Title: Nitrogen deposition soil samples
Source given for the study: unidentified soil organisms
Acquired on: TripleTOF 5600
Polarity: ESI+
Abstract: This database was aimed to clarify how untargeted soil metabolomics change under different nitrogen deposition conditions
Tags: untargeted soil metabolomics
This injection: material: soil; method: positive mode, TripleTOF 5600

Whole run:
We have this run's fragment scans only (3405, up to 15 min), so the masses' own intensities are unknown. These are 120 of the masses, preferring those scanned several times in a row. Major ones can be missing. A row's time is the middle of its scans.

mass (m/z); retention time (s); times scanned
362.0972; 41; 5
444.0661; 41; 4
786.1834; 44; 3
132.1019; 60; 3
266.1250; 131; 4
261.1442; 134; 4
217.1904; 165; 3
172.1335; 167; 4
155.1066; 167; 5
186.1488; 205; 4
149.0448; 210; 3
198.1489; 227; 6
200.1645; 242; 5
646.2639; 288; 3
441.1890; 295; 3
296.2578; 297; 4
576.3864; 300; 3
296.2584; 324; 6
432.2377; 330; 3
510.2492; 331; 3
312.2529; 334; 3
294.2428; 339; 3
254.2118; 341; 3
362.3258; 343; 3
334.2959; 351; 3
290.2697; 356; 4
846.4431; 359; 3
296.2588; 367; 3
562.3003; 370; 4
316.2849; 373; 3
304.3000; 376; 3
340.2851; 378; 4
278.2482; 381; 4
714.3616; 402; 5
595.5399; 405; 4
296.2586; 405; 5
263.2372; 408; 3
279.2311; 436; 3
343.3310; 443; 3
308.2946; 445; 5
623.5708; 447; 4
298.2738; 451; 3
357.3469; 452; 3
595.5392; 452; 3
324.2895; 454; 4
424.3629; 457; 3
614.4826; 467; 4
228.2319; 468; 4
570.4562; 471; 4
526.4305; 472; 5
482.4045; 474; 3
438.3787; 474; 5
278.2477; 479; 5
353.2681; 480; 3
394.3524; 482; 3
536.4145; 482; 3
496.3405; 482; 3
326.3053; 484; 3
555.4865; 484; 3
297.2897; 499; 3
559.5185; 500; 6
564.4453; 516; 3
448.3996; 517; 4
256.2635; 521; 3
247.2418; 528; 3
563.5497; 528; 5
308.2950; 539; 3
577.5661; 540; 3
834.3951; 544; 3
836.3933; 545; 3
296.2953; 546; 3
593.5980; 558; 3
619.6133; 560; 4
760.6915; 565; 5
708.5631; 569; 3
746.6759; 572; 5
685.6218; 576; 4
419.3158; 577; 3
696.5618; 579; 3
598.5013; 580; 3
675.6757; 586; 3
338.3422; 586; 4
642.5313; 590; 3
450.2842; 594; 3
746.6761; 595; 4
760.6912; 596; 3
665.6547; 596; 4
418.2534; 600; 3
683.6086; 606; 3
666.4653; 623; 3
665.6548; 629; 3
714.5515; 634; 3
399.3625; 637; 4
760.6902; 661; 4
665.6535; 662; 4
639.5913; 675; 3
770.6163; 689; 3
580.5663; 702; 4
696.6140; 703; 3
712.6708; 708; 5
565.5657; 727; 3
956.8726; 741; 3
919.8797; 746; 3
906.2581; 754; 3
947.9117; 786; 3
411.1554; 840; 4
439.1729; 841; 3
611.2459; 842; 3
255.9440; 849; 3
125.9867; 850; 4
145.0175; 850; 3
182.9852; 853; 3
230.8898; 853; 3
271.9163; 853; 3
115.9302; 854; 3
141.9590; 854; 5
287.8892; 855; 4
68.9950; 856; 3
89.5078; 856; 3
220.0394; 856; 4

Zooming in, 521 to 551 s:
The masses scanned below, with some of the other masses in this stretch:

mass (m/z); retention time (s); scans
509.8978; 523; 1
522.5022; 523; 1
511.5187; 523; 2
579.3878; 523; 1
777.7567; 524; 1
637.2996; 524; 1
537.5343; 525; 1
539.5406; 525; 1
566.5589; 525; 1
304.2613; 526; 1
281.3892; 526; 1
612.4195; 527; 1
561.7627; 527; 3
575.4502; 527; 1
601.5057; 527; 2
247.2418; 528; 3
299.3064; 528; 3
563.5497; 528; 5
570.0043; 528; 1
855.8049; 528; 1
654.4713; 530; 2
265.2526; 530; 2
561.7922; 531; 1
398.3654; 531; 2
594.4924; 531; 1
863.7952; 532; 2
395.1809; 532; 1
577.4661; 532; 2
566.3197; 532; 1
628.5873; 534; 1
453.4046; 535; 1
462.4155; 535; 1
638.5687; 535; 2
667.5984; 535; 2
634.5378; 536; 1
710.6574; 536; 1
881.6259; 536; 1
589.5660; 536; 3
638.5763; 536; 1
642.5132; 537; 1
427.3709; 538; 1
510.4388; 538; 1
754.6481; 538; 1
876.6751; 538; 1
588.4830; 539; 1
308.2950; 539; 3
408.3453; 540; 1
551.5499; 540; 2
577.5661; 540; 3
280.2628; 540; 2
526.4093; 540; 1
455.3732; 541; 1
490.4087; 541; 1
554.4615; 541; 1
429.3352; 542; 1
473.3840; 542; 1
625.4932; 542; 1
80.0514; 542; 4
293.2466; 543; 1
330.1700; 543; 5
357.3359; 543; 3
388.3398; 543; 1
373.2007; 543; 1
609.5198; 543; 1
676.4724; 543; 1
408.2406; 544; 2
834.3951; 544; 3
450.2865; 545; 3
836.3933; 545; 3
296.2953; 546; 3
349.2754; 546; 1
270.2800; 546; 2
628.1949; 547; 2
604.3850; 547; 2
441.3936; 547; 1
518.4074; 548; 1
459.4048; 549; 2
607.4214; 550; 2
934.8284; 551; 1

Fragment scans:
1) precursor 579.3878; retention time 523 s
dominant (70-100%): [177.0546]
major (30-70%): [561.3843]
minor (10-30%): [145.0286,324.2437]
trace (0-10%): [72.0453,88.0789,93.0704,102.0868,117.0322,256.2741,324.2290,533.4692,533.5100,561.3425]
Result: Ion C33H55O8+, likely [M+H]+ of C33H54O8; structure open. Confidence 0.95. Class: Cinnamic acids and derivatives.
Peak assignments:
  m/z 93.0704 C7H9+
  m/z 117.0322 C8H5O+
  m/z 145.0286 C9H5O2+
  m/z 177.0546 C10H9O3+
Chance of each structure for C33H54O8 [M+H]+:
  COc1cc(C=CC(=O)OCCCCCCCCCCCCCCCCCCCC(=O)OCC(O)CO)ccc1O (in silico) 20%
  other 80%

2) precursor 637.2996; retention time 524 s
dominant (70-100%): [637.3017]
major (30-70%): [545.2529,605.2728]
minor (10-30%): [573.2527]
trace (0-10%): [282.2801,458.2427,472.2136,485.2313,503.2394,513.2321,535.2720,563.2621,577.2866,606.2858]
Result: Ion C37H41N4O6+, likely [M+H]+ of C37H40N4O6; structure open. Confidence 0.98. Class: Tetrapyrroles and derivatives.
Peak assignments:
  m/z 535.2720 C33H35N4O3+
  m/z 545.2529 C34H33N4O3+
  m/z 563.2621 C34H35N4O4+
  m/z 573.2527 C35H33N4O4+
  m/z 605.2728 C36H37N4O5+
  m/z 637.3017 C37H41N4O6+ (precursor)
Chance of each structure for C37H40N4O6 [M+H]+:
  C=Cc1c(C)c2cc3nc(c(CC(=O)OC)c4nc(cc5[nH]c(cc1[nH]2)c(C)c5CC)C(C)=C4C(=O)OC)C(=CCC(=O)OC)C3C 26%
  C=Cc1c(C)c2cc3nc(c(CCC(=O)OC)c4nc(cc5[nH]c(cc1[nH]2)c(C)c5CC)C(C)=C4C(=O)OC)C(CCC(=O)O)=C3C 3%
  other 71%

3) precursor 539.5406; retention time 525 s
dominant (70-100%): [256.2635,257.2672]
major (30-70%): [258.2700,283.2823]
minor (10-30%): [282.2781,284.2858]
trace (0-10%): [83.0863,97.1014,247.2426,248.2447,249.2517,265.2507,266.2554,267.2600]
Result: Ion formula probably C34H69N2O2+. The selected precursor is its M+2 isotope peak.

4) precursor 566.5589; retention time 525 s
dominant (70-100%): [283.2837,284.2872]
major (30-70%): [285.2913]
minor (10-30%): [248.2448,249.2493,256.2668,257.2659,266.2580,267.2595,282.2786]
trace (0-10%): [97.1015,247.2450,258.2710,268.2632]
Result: Low-mass fragments fit 97.1015 C7H13+.

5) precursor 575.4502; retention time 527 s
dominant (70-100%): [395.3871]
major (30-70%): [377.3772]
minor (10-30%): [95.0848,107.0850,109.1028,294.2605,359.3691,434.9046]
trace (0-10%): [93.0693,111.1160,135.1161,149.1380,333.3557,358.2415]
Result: Ion C32H63O8+, likely [M+H]+ of C32H62O8; structure open. Confidence 0.93. Class: Fatty Acyls.
Peak assignments:
  m/z 93.0693 C7H9+
  m/z 95.0848 C7H11+
  m/z 107.0850 C8H11+
  m/z 111.1160 C8H15+
  m/z 135.1161 C10H15+
  m/z 377.3772 C26H49O+
  m/z 395.3871 C26H51O2+
Chance of each structure for C32H62O8 [M+H]+:
  1-(O-Glucopyranosyl)-3-keto-25R-hexacosanol, CC(O)CCCCCCCCCCCCCCCCCCCCCC(=O)CCOC1OC(CO)C(O)C(O)C1O 32%
  other 68%

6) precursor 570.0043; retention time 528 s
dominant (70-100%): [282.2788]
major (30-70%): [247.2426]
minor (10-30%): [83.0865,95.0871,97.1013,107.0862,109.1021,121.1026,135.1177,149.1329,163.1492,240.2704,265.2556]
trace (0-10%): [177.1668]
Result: Low-mass fragments fit 163.1492 C12H19+, 149.1329 C11H17+, 135.1177 C10H15+, 121.1026 C9H13+, 109.1021 C8H13+, 107.0862 C8H11+, 97.1013 C7H13+, 83.0865 C6H11+.

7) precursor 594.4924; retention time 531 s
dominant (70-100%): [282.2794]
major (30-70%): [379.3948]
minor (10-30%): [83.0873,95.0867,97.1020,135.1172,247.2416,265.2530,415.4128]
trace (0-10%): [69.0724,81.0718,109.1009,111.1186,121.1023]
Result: The ion is C32H68NO8+. Confidence 0.98.
Peak assignments:
  m/z 95.0867 C7H11+
  m/z 97.1020 C7H13+
  m/z 109.1009 C8H13+
  m/z 121.1023 C9H13+
  m/z 135.1172 C10H15+
  m/z 247.2416 C18H31+
  m/z 265.2530 C18H33O+
  m/z 282.2794 C18H36NO+
  m/z 415.4128 C26H55O3+

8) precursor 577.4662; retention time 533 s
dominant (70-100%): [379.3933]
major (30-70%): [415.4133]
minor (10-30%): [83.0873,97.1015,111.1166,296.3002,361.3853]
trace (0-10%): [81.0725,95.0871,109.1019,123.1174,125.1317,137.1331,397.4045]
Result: [M+H]+ of C32H64O8; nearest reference CC(O)CCCCCCCCCCCCCCCCCCCCCC(O)CCOC1OC(CO)C(O)C(O)C1O, or a close isomer. The spectrum does not place double bonds or branches. Compound class: Fatty Acyls.
Peak assignments:
  m/z 97.1015 C7H13+
  m/z 109.1019 C8H13+
  m/z 111.1166 C8H15+
  m/z 123.1174 C9H15+
  m/z 125.1317 C9H17+
  m/z 137.1331 C10H17+
  m/z 379.3933 C26H51O+
  m/z 397.4045 C26H53O2+

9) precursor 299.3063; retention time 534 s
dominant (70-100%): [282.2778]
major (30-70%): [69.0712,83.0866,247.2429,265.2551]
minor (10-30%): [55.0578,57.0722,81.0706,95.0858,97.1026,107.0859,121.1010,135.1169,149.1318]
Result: Ion C18H39N2O+, likely [M+H]+ of C18H38N2O; structure open. Confidence 0.91. Class: Fatty Acyls.
Peak assignments:
  m/z 69.0712 C5H9+
  m/z 81.0706 C6H9+
  m/z 83.0866 C6H11+
  m/z 95.0858 C7H11+
  m/z 97.1026 C7H13+
  m/z 107.0859 C8H11+
  m/z 121.1010 C9H13+
  m/z 135.1169 C10H15+
  m/z 149.1318 C11H17+
  m/z 282.2778 C18H36NO+

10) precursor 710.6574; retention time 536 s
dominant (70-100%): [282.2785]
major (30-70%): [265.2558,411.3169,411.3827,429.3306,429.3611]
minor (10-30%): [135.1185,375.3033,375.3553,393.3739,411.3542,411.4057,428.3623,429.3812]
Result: No annotation.

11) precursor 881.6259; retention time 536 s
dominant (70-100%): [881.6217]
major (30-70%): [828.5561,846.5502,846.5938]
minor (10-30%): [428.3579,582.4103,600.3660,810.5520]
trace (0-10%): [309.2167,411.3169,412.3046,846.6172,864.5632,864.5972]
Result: Neutral losses: NH3 to 864.5972, H2O + NH3 to 846.5938.

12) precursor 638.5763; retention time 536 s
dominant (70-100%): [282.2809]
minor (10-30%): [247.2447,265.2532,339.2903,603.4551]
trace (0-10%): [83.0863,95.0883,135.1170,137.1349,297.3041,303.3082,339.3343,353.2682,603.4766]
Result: The ion is C39H76NO5+. Confidence 0.99. Class: Glycerolipids.
Peak assignments:
  m/z 83.0863 C6H11+
  m/z 265.2532 C18H33O+
  m/z 282.2809 C18H36NO+
  m/z 339.2903 C21H39O3+
  m/z 353.2682 C21H37O4+

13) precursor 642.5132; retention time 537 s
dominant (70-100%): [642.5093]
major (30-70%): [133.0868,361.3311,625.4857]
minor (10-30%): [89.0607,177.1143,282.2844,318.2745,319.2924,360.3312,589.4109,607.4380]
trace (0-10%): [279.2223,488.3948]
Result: Neutral losses: NH3 to 625.4857. Low-mass fragments fit 89.0607 C4H9O2+.

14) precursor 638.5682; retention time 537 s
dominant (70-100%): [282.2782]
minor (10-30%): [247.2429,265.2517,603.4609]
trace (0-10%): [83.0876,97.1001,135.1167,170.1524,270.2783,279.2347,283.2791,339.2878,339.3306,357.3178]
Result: The ion is C39H76NO5+. Confidence 0.99.
Peak assignments:
  m/z 97.1001 C7H13+
  m/z 135.1167 C10H15+
  m/z 247.2429 C18H31+
  m/z 265.2517 C18H33O+
  m/z 282.2782 C18H36NO+
  m/z 339.2878 C21H39O3+

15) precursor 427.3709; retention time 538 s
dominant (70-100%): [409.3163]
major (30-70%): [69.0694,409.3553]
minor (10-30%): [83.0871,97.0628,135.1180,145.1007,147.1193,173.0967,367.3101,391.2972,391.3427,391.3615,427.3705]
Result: Low-mass fragments fit 135.1180 C10H15+, 69.0694 C5H9+.

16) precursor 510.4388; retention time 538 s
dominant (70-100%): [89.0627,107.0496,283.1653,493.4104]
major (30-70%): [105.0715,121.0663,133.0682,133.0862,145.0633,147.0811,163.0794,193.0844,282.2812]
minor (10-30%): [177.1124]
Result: Neutral losses: NH3 to 493.4104.

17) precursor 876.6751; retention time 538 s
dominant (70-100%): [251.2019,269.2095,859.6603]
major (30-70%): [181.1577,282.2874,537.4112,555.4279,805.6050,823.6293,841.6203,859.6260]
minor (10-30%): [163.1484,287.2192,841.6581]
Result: Low-mass fragments fit 163.1484 C12H19+.

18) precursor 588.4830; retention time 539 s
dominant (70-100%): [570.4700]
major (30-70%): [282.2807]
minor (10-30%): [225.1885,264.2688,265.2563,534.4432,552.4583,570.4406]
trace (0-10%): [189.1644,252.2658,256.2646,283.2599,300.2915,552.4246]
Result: Ion C33H66NO7+, likely [M+H]+ of C33H65NO7; structure open. Confidence 0.91.
Peak assignments:
  m/z 189.1644 C14H21+
  m/z 256.2646 C16H34NO+
  m/z 264.2688 C18H34N+
  m/z 282.2807 C18H36NO+
  m/z 300.2915 C18H38NO2+
  m/z 552.4583 C33H62NO5+
  m/z 570.4700 C33H64NO6+

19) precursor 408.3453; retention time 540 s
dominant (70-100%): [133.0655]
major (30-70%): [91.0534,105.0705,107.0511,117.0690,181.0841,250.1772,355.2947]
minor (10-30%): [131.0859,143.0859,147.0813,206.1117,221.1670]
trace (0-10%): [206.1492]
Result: Low-mass fragments fit 143.0859 C11H11+, 131.0859 C10H11+, 105.0705 C8H9+.

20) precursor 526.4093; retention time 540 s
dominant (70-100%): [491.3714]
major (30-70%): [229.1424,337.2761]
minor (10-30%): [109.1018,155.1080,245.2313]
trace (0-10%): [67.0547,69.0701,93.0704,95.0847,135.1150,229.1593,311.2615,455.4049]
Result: Ion formula probably C30H56NO6+.
Peak assignments:
  m/z 67.0547 C5H7+
  m/z 93.0704 C7H9+
  m/z 95.0847 C7H11+
  m/z 109.1018 C8H13+
  m/z 155.1080 C9H15O2+
  m/z 229.1424 C12H21O4+
  m/z 229.1593 C16H21O+
  m/z 337.2761 C21H37O3+
  m/z 491.3714 C30H51O5+

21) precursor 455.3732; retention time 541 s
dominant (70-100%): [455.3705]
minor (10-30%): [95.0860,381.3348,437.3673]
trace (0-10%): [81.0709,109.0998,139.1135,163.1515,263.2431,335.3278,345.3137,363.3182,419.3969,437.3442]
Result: Ion formula probably C27H51O5+.

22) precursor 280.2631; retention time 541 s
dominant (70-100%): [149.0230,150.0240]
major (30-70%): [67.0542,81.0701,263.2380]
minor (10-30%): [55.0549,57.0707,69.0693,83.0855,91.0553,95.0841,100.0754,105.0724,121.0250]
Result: The ion is C18H34NO+. Confidence 0.98.
Peak assignments:
  m/z 55.0549 C4H7+
  m/z 57.0707 C4H9+
  m/z 67.0542 C5H7+
  m/z 69.0693 C5H9+
  m/z 81.0701 C6H9+
  m/z 83.0855 C6H11+
  m/z 91.0553 C7H7+
  m/z 95.0841 C7H11+
  m/z 100.0754 C5H10NO+
  m/z 263.2380 C18H31O+

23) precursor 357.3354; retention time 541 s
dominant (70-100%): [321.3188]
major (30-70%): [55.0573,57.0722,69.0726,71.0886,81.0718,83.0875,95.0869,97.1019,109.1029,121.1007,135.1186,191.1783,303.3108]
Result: The ion is C22H45O3+. This scan alone may not settle the call. Some main peaks are unassigned, so the spectrum may be mixed.

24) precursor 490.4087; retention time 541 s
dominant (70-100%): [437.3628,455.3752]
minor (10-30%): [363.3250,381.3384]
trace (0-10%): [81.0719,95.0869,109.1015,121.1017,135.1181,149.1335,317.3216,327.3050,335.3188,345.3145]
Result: Tentatively the lipid MG 24:1;O2 (C27H52O6, [M+NH4]+). Confidence 0.54.
Peak assignments:
  m/z 345.3145 C24H41O+
  m/z 363.3250 C24H43O2+
  m/z 381.3384 C24H45O3+
  m/z 437.3628 C27H49O4+
  m/z 455.3752 C27H51O5+

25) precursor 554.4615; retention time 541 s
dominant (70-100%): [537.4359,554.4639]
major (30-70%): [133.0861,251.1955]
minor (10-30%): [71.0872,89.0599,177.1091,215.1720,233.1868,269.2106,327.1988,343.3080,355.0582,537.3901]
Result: Ion C29H64NO8+, likely [M+NH4]+ of C29H60O8; structure open. Confidence 0.91. Class: Organooxygen compounds. This scan alone may not settle the call.
Peak assignments:
  m/z 269.2106 C16H29O3+
  m/z 327.1988 C14H31O8+
  m/z 537.4359 C29H61O8+
  m/z 554.4639 C29H64NO8+ (precursor)
Chance of each structure for C29H60O8 [M+NH4]+:
  CCCCCCCCCCCCCCCOCCOCCOCCOCCOCCOCCOCCO 46%
  CC(C)CCCC(C)CCCC(C)CCOCCOCCOCCOCCOCCOCCOCCO 5%
  other 49%

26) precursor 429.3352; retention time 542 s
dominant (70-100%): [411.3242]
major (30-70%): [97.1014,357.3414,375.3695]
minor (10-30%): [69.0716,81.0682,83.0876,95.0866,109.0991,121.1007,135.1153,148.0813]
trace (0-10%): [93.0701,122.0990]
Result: The ion is C28H45O3+.

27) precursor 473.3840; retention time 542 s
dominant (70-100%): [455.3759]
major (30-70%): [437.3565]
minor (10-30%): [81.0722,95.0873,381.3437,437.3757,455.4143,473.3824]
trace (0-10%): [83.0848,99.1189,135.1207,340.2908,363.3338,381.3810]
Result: Elutes with scan 24, and the two masses fit one molecule, C27H52O6, as [M+NH4]+ there and [M+H]+ here. The ion is then C27H53O6+.

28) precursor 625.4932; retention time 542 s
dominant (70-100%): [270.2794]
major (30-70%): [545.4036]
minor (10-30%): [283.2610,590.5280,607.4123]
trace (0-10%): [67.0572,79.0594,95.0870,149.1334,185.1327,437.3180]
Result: Low-mass fragments fit 149.1334 C11H17+, 95.0870 C7H11+.

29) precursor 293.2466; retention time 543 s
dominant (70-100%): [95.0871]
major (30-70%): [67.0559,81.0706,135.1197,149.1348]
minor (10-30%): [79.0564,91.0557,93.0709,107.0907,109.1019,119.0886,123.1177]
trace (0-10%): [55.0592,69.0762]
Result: Ion formula probably C19H33O2+. This ion alone may not settle the call. Some main peaks are unassigned, so the spectrum may be mixed.

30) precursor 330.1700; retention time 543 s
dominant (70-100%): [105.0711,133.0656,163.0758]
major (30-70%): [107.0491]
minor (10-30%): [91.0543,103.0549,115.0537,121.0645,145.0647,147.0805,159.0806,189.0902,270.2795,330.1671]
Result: The ion is C19H24NO4+. Confidence 1.00. Class: Benzene and substituted derivatives.
Peak assignments:
  m/z 91.0543 C7H7+
  m/z 103.0549 C8H7+
  m/z 105.0711 C8H9+
  m/z 107.0491 C7H7O+
  m/z 115.0537 C9H7+
  m/z 121.0645 C8H9O+
  m/z 133.0656 C9H9O+
  m/z 145.0647 C10H9O+
  m/z 147.0805 C10H11O+
  m/z 159.0806 C11H11O+
  m/z 163.0758 C10H11O2+
  m/z 189.0902 C12H13O2+
  m/z 330.1671 C19H24NO4+ (precursor)

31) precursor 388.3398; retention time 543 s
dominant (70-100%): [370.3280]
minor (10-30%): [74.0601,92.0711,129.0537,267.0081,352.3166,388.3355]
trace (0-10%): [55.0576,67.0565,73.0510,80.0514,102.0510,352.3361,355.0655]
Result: Ion C22H46NO4+, likely [M+H]+ of C22H45NO4; structure open. Confidence 0.97.
Peak assignments:
  m/z 74.0601 C3H8NO+
  m/z 92.0711 C3H10NO2+
  m/z 129.0537 C6H9O3+
  m/z 370.3280 C22H44NO3+

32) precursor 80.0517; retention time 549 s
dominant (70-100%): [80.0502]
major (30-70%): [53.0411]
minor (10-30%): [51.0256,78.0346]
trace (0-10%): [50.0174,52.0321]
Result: The ion is C5H6N+.

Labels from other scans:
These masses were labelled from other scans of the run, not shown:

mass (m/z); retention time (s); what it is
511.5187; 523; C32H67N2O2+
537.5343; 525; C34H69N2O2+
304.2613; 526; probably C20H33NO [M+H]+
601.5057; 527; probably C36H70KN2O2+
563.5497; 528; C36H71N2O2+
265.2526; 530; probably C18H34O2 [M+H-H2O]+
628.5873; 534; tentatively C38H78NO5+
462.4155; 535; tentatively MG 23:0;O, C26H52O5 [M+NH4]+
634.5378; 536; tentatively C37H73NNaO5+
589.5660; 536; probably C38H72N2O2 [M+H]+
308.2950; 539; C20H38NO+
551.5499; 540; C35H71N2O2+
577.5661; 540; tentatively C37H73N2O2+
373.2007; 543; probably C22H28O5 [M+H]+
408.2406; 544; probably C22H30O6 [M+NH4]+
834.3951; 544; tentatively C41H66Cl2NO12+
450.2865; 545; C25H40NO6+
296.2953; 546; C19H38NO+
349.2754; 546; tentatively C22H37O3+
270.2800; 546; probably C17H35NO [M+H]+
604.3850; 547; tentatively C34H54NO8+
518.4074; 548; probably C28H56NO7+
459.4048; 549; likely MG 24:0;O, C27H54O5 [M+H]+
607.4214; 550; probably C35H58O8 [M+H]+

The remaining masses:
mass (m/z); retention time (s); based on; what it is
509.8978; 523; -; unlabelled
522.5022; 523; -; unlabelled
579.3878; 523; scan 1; probably C33H54O8 [M+H]+
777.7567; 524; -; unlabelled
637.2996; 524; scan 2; probably C37H40N4O6 [M+H]+
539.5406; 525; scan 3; perhaps an isotope peak of C34H69N2O2+
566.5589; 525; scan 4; unlabelled
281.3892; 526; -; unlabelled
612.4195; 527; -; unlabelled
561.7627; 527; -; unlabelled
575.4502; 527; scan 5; probably C32H62O8 [M+H]+
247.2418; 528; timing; probably [M+H-2H2O]+ of the molecule that gives 265.2526 (C18H34O2)
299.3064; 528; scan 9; probably C18H38N2O [M+H]+
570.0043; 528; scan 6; unlabelled
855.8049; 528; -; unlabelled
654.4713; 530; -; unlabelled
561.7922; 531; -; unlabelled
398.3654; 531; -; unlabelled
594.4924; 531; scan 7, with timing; probably [M+NH4]+ of the molecule that gives 577.4661 (C32H64O8)
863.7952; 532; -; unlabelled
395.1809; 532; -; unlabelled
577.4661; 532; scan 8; tentatively CC(O)CCCCCCCCCCCCCCCCCCCCCC(O)CCOC1OC(CO)C(O)C(O)C1O or an isomer, C32H64O8 [M+H]+
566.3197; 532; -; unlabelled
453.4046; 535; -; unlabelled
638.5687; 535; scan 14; C39H76NO5+
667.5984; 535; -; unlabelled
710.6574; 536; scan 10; unlabelled
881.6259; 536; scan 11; unlabelled
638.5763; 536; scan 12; C39H76NO5+
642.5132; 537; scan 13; unlabelled
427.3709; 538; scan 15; unlabelled
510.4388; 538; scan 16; unlabelled
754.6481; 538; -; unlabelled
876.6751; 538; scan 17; unlabelled
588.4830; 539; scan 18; probably C33H65NO7 [M+H]+
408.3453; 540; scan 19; unlabelled
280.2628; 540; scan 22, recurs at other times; C18H34NO+ (perhaps background, or a peak's tail)
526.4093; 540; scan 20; tentatively C30H56NO6+
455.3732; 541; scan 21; tentatively C27H51O5+
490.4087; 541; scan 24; tentatively MG 24:1;O2, C27H52O6 [M+NH4]+
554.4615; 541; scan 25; probably C29H60O8 [M+NH4]+
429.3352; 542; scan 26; probably C28H45O3+
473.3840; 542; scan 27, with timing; probably [M+H]+ of the molecule that gives 490.4087 (tentatively MG 24:1;O2)
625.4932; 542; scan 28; unlabelled
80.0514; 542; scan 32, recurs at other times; probably C5H6N+ (perhaps background, or a peak's tail)
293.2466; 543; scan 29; tentatively C19H33O2+ (the spectrum may be mixed)
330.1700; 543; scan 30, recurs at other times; C19H24NO4+ (perhaps background, or a peak's tail)
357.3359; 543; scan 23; probably C22H45O3+ (the spectrum may be mixed)
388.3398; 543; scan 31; probably C22H45NO4 [M+H]+
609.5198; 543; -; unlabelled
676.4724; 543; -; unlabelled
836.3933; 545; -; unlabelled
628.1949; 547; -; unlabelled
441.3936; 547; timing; probably [M+H-H2O]+ of the molecule that gives 459.4048 (likely MG 24:0;O)
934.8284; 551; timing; probably [2M+NH4]+ of the molecule that gives 459.4048 (likely MG 24:0;O)

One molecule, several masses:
- At 530 s, 2 masses probably come from one molecule, C18H34O2: 265.2526 [M+H-H2O]+ and 247.2418 [M+H-2H2O]+.
- At 532 s, 2 masses probably come from one molecule, tentatively CC(O)CCCCCCCCCCCCCCCCCCCCCC(O)CCOC1OC(CO)C(O)C(O)C1O or an isomer (C32H64O8): 577.4661 [M+H]+ and 594.4924 [M+NH4]+.
- At 541 s, 2 masses probably come from one molecule, tentatively MG 24:1;O2 (C27H52O6): 490.4087 [M+NH4]+ and 473.3840 [M+H]+.
- At 549 s, 3 masses probably come from one molecule, likely MG 24:0;O (C27H54O5): 459.4048 [M+H]+, 441.3936 [M+H-H2O]+ and 934.8284 [2M+NH4]+.